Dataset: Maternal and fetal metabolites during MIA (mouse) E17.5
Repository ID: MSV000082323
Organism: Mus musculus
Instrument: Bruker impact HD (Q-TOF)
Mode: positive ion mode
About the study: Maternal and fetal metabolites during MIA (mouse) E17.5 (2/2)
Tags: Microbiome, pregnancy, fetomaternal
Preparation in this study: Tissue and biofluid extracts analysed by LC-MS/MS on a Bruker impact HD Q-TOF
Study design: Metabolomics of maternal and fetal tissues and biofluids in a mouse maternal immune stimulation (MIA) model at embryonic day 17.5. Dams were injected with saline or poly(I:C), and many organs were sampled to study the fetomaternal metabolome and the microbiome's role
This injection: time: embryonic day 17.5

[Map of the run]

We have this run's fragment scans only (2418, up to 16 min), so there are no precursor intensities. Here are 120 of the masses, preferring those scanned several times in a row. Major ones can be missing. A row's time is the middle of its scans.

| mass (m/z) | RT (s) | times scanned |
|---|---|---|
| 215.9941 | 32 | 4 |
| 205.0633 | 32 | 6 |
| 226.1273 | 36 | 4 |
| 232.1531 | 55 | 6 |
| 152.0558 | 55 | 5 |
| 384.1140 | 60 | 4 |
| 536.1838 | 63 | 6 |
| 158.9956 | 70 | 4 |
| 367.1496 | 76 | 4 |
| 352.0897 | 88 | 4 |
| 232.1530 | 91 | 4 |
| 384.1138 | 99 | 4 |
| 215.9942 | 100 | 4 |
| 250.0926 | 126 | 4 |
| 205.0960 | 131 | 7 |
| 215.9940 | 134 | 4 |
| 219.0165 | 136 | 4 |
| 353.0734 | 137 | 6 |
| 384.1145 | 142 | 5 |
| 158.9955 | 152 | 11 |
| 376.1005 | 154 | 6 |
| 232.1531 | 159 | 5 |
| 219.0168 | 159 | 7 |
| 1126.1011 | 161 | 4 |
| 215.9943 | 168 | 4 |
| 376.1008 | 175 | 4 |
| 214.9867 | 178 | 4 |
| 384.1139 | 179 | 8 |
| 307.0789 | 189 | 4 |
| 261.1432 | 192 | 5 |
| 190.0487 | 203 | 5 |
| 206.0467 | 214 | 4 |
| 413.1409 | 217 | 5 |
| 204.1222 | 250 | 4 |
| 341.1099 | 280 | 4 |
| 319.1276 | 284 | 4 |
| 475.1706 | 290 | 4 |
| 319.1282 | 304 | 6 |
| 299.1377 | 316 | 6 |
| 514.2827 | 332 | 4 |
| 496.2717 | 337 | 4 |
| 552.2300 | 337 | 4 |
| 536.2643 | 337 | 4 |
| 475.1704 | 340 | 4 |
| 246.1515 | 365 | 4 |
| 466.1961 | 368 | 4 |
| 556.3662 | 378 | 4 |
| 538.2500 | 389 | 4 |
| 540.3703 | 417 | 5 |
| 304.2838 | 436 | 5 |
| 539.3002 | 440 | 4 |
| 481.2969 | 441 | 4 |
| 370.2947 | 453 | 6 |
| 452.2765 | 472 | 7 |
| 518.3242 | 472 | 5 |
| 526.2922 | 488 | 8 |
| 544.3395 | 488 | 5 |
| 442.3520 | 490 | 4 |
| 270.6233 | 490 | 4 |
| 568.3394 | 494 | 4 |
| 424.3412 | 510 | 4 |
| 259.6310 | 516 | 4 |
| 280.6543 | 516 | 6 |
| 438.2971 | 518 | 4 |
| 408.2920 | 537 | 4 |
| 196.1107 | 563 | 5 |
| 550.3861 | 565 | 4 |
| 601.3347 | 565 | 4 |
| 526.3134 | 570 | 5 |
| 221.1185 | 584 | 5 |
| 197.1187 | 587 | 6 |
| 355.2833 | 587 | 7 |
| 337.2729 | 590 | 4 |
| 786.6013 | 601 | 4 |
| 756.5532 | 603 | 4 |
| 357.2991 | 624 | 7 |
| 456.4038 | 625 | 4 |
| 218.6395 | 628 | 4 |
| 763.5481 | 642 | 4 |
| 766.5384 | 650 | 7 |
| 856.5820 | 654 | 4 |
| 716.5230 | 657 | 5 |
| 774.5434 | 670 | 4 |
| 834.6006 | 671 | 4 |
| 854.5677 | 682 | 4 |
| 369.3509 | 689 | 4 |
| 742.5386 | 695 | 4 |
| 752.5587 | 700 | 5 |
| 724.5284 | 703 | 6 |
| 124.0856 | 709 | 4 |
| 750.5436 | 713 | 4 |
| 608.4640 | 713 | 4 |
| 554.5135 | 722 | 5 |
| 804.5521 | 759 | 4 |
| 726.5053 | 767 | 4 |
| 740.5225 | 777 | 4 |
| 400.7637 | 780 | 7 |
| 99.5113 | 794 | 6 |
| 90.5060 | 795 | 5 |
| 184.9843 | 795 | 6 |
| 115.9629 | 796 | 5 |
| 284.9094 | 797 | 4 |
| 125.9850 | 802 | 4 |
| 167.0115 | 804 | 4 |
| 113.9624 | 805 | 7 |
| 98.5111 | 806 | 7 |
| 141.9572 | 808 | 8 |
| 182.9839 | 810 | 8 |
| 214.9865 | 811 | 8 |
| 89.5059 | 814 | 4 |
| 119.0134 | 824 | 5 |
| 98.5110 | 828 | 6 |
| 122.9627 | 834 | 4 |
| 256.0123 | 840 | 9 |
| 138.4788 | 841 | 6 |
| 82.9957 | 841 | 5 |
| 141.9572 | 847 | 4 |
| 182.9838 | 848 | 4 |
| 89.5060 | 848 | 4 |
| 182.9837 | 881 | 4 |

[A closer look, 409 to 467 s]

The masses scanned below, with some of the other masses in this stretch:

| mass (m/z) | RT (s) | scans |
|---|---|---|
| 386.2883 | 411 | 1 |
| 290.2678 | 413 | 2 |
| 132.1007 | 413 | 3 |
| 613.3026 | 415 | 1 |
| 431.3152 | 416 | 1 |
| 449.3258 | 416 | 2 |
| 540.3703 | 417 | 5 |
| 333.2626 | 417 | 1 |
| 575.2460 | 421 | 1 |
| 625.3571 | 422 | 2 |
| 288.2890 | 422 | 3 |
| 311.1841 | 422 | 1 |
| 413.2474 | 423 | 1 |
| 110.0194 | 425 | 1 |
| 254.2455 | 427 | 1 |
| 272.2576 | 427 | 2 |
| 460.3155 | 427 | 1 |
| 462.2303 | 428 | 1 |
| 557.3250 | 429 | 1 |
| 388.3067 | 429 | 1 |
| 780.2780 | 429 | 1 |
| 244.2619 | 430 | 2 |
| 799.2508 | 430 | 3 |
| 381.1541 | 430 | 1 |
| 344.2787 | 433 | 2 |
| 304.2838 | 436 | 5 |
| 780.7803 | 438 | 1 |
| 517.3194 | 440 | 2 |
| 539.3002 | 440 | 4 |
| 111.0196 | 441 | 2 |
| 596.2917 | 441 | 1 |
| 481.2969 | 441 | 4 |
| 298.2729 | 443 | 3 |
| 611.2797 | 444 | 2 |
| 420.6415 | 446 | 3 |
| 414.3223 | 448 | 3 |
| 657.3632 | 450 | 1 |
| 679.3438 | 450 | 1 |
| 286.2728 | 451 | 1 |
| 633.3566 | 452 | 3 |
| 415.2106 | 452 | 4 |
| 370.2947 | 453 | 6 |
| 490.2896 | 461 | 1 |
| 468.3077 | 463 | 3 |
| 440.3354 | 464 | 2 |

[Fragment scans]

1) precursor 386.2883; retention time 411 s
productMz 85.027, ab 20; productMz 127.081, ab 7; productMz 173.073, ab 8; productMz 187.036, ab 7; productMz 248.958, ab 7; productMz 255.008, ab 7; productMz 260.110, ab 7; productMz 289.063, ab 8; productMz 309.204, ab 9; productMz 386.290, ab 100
Peaks explained: 309.204 C18H29O4+, 85.027 C4H5O2+. Ion formula probably C21H40NO5+.

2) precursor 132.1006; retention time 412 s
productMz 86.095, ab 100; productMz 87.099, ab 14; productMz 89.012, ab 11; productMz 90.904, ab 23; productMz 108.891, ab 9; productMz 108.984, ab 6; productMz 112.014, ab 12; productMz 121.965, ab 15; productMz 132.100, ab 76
Losses from the precursor: CH2O2 to 86.095. Low-mass fragments fit 86.095 C5H12N+. Commonly read as 86.095 (leucine or isoleucine immonium), though other structures fit. No confident formula. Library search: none.

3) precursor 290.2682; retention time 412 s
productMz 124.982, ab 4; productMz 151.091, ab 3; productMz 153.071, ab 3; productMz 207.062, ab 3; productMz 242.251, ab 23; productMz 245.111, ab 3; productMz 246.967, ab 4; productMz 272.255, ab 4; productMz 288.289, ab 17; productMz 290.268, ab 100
Ion formula probably C16H36NO3+. A better scan would help confirm this.

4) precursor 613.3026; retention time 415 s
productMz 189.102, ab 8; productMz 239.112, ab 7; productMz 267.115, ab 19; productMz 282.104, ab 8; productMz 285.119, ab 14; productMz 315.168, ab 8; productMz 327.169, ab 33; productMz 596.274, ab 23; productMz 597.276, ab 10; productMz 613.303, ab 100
Losses from the precursor: NH3 to 596.274. No confident formula. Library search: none.

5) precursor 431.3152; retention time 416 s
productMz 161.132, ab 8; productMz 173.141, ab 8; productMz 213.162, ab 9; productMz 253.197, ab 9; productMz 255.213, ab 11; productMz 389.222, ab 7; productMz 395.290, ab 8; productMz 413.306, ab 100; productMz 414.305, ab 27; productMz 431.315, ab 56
Assigned ions: 395.290 C27H39O2+, 213.162 C16H21+, 161.132 C12H17+. Composition C27H43O4+; not identified further.

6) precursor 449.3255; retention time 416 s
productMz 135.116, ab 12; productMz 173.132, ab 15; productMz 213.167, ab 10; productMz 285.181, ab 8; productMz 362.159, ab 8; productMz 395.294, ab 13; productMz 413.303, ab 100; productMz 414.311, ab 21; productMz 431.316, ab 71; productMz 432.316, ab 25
Assigned ions: 413.303 C27H41O3+, 395.294 C27H39O2+, 173.132 C13H17+, 135.116 C10H15+. Composition C27H45O5+; not identified further. (p = 0.99)

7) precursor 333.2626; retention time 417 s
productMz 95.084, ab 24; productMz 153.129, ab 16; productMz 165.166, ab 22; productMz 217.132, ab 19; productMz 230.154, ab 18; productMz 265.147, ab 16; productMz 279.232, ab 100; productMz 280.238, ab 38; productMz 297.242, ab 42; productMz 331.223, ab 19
Losses from the precursor: 2 H2O to 297.242. Ion formula probably C18H37O5+. Some main peaks are unassigned, so the spectrum may be mixed.

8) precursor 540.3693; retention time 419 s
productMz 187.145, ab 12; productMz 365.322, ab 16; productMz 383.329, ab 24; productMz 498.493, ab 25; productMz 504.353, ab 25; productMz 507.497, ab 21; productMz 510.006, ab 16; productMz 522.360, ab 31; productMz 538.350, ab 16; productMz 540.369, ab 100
No confident formula. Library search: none.

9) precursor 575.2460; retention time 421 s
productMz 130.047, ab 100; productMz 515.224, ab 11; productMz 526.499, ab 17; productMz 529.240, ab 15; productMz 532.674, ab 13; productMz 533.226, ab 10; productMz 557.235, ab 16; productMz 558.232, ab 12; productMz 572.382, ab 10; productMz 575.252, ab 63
Losses from the precursor: H2O to 557.235, CH2O2 to 529.240, C2H4O2 to 515.224. No confident formula. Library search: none.

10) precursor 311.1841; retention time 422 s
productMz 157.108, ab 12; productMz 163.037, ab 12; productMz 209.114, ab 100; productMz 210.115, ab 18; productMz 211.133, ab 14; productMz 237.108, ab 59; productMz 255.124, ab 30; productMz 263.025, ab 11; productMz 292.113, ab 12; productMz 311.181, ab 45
Ion formula probably C17H27O5+. The call may need more than this one scan. Some main peaks are unassigned, so the spectrum may be mixed.

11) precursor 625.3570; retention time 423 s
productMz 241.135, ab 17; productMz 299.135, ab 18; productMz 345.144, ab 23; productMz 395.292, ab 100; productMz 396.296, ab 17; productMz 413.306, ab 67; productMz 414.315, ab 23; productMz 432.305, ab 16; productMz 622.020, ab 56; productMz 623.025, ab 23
Ion formula probably C33H53O11+. A better scan would help confirm this.

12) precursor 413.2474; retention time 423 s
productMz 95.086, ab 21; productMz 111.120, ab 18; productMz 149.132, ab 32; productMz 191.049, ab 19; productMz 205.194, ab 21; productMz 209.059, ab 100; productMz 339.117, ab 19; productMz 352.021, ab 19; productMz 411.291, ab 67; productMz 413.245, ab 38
Low-mass fragments fit 149.132 C11H17+. No confident formula. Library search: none.

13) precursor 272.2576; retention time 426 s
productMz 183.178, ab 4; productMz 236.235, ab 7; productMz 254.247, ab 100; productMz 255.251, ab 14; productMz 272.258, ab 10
Losses from the precursor: H2O to 254.247. Ion formula probably C16H34NO2+. This ion alone may not settle the call. (p = 0.89)

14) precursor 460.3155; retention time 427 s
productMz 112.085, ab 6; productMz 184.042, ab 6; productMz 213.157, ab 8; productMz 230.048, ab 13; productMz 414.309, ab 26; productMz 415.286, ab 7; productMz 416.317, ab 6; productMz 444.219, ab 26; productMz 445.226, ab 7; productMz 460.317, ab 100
Losses from the precursor: CH2O2 to 414.309. Low-mass fragments fit 112.085 C5H10N3+. No confident formula. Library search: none.

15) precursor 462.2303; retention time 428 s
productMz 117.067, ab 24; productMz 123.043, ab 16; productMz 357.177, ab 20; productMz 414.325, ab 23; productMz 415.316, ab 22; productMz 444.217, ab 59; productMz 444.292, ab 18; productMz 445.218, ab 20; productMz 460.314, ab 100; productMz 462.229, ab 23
Losses from the precursor: H2O to 444.217. No confident formula. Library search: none.

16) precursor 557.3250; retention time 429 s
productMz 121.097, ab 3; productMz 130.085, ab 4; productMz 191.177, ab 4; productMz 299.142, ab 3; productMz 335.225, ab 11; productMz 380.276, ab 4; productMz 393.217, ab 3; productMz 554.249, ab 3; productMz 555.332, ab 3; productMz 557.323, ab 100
No confident formula. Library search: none.

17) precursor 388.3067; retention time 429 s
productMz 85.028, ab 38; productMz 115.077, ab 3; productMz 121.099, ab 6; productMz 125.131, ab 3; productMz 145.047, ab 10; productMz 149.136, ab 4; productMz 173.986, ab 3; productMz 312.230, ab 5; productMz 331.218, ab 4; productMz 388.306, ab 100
Ion formula probably C21H42NO5+. A better scan would help confirm this. (p = 0.79)

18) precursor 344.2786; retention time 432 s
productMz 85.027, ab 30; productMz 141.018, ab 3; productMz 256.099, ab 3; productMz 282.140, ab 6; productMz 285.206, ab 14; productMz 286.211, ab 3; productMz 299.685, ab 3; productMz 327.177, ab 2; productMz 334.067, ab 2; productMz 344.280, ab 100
Low-mass fragments fit 141.018 C6H5O4+. No confident formula. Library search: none.

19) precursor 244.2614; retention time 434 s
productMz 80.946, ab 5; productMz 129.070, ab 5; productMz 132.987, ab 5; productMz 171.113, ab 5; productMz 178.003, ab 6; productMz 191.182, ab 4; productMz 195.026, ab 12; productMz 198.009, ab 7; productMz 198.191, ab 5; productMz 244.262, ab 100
Ion formula probably C15H34NO+. A better scan would help confirm this.

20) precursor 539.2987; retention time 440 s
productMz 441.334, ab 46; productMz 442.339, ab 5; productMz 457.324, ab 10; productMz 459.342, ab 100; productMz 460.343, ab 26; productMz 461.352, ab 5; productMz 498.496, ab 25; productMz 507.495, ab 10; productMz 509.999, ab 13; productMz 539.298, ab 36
Losses from the precursor: SO3 to 459.342. Peaks explained: 459.342 C27H48NaO4+, 457.324 C27H46NaO4+, 441.334 C27H46NaO3+. Likely formula C27H48O7S ([M+Na]+, ion C27H48NaO7S+). (p = 0.78) Class: Steroids and steroid derivatives.

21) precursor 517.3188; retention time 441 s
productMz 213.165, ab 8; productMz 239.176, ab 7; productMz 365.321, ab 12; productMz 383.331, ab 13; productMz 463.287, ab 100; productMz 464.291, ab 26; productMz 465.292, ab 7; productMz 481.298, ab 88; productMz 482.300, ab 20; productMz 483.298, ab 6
Comes out with scan 20, and the two masses fit one molecule, C27H48O7S, as [M+Na]+ there and [M+H]+ here. The ion is then C27H49O7S+.

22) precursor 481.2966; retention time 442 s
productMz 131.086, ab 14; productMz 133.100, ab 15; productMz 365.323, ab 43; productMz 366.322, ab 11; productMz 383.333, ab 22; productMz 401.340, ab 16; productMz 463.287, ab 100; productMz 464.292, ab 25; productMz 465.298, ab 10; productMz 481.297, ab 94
Losses from the precursor: SO3 to 401.340. Candidate ion formulas, none certain: C27H45O5S+, score 0.58. Under C27H45O5S+: assigned product ions: 463.287 C27H43O4S+, 401.340 C27H45O2+, 365.323 C24H45S+. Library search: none.

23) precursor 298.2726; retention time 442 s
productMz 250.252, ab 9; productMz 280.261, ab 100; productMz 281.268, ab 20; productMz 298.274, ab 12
Losses from the precursor: H2O to 280.261. Assigned product ions: 280.261 C18H34NO+, 250.252 C17H32N+. Tentatively the lipid SPB 18:2;O2 (C18H35NO2, [M+H]+). (p = 0.62)

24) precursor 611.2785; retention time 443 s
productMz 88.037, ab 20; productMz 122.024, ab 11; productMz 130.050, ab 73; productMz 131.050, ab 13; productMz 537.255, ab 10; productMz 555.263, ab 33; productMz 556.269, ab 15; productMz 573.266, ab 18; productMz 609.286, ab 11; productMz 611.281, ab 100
No confident formula. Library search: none.

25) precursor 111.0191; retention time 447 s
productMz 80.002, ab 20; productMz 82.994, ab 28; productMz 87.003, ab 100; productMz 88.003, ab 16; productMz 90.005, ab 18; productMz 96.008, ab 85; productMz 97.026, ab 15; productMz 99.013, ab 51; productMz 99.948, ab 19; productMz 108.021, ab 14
Low-mass fragments fit 96.008 C4H2NO2+. No confident formula. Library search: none.

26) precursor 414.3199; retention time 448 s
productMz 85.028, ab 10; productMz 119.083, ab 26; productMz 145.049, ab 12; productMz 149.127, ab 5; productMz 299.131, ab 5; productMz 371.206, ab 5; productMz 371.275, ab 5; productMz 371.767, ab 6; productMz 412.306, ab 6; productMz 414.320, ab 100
Ion formula probably C23H44NO5+. A better scan would help confirm this.

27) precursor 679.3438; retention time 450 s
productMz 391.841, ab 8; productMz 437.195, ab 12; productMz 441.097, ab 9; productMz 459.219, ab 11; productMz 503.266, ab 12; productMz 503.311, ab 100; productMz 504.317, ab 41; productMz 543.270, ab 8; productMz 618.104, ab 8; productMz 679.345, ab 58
Losses from the precursor: C6H8O6 to 503.311. No confident formula. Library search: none.

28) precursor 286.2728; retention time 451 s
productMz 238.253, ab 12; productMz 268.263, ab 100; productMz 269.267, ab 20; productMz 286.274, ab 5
Likely formula C17H35NO2 ([M+H]+, ion C17H36NO2+). A better scan would help confirm this. (p = 0.71).
Structure candidates for C17H35NO2 [M+H]+, most likely first: 3-dehydro-15-methylhexadecasphinganine, CC(C)CCCCCCCCCCCC(=O)C(N)CO, p=10%; other, p=90%

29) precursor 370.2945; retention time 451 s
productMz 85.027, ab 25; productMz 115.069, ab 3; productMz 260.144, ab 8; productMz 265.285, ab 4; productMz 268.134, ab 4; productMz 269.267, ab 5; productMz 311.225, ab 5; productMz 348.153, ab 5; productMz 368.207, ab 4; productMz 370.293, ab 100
Ion formula probably C21H40NO4+.

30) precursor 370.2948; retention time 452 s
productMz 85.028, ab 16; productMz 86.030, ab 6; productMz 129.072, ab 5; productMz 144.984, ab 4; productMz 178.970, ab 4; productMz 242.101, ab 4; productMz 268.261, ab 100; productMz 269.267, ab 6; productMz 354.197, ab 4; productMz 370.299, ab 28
Assigned product ions: 268.261 C17H34NO+, 85.028 C4H5O2+. Composition C21H40NO4+; not identified further. (p = 0.91)

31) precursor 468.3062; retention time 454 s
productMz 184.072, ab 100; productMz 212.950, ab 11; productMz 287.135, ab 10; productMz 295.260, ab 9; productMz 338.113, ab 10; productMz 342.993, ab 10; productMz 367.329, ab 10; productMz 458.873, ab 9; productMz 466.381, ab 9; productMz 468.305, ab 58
Assigned ions: 295.260 C19H35O2+, 184.072 C5H15NO4P+. Ion formula probably C22H47NO7P+. (p = 0.84) Class: Glycerophospholipids.

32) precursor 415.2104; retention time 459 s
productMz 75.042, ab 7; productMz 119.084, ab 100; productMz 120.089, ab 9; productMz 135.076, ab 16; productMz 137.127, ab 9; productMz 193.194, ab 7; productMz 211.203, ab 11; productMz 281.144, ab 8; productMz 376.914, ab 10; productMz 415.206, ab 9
Fragment formulas: 193.194 C14H25+, 119.084 C9H11+. Composition C24H31O6+; not identified further. (p = 0.95)

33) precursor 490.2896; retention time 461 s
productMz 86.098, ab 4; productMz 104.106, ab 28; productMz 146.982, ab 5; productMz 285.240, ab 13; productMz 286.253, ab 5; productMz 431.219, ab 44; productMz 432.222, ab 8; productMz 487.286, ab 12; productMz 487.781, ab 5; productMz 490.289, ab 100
Peaks explained: 286.253 C20H32N+, 285.240 C17H33O3+, 146.982 C2H5NaO4P+, 104.106 C5H14NO+. Composition C22H46NNaO7P+; not identified further.

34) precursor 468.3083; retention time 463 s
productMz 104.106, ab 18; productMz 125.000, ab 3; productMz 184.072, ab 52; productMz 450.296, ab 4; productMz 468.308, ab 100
Level 3: LPC 14:0 | C22H46NO7P | [M+H]+.

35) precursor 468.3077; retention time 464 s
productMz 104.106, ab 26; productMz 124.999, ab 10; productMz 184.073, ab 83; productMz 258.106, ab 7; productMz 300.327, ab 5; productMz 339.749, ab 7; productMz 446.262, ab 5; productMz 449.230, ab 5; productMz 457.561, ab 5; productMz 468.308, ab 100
Assigned product ions: 184.073 C5H15NO4P+, 104.106 C5H14NO+. lysophosphatidylcholine; LPC 14:0; C22H46NO7P; [M+H]+. Branching and the place of the chain on the backbone are not determined.

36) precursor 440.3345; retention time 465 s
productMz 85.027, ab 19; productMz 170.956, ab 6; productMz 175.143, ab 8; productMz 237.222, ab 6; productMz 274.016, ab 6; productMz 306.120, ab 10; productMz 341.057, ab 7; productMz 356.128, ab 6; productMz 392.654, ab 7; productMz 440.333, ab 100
Ion formula probably C25H46NO5+. A better scan would help confirm this.

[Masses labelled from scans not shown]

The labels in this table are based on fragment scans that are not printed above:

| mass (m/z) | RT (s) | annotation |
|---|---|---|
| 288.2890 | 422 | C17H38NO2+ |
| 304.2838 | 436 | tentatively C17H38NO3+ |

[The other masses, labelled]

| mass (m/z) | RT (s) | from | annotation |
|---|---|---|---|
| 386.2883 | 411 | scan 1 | tentatively C21H40NO5+ |
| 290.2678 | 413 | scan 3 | tentatively C16H36NO3+ |
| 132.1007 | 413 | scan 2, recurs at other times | unassigned (perhaps background, or a peak's tail) |
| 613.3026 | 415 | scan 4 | unassigned |
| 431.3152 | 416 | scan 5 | probably C27H43O4+ |
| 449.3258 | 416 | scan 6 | C27H45O5+ |
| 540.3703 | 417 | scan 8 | unassigned |
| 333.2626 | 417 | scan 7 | tentatively C18H37O5+ (the spectrum may be mixed) |
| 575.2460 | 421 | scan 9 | unassigned |
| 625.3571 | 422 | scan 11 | tentatively C33H53O11+ |
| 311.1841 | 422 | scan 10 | tentatively C17H27O5+ (the spectrum may be mixed) |
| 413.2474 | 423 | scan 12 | unassigned |
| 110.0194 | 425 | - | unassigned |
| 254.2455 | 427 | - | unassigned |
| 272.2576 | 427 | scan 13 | tentatively C16H34NO2+ |
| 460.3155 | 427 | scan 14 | unassigned |
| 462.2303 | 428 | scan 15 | unassigned |
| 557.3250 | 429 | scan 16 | unassigned |
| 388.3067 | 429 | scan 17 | tentatively C21H42NO5+ |
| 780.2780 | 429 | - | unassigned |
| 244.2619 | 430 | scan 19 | tentatively C15H34NO+ |
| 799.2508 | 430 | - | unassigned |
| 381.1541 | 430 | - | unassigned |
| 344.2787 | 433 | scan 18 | unassigned |
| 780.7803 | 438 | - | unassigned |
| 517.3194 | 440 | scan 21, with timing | probably [M+H]+ of the molecule that gives 539.3002 (C27H48O7S) |
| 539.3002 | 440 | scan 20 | probably C27H48O7S [M+Na]+ |
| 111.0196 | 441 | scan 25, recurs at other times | unassigned (perhaps background, or a peak's tail) |
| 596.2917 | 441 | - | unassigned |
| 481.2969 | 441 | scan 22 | unassigned |
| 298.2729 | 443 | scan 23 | tentatively SPB 18:2;O2, C18H35NO2 [M+H]+ |
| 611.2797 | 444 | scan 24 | unassigned |
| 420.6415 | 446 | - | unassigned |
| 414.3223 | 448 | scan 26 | tentatively C23H44NO5+ |
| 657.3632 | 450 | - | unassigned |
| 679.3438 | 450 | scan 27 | unassigned |
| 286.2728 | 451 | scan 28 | probably C17H35NO2 [M+H]+ |
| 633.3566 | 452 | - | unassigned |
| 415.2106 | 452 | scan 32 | C24H31O6+ |
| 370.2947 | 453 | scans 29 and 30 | tentatively C21H40NO4+ |
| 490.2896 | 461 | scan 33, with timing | probably [M+Na]+ of the molecule that gives 468.3077 (LPC 14:0) |
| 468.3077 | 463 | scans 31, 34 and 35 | LPC 14:0, C22H46NO7P [M+H]+ |
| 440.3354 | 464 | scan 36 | tentatively C25H46NO5+ |

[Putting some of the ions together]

- At 440 s, 2 masses probably come from one molecule, C27H48O7S: 539.3002 [M+Na]+ and 517.3194 [M+H]+.
- At 463 s, 2 masses probably come from one molecule, LPC 14:0 (C22H46NO7P): 468.3077 [M+H]+ and 490.2896 [M+Na]+.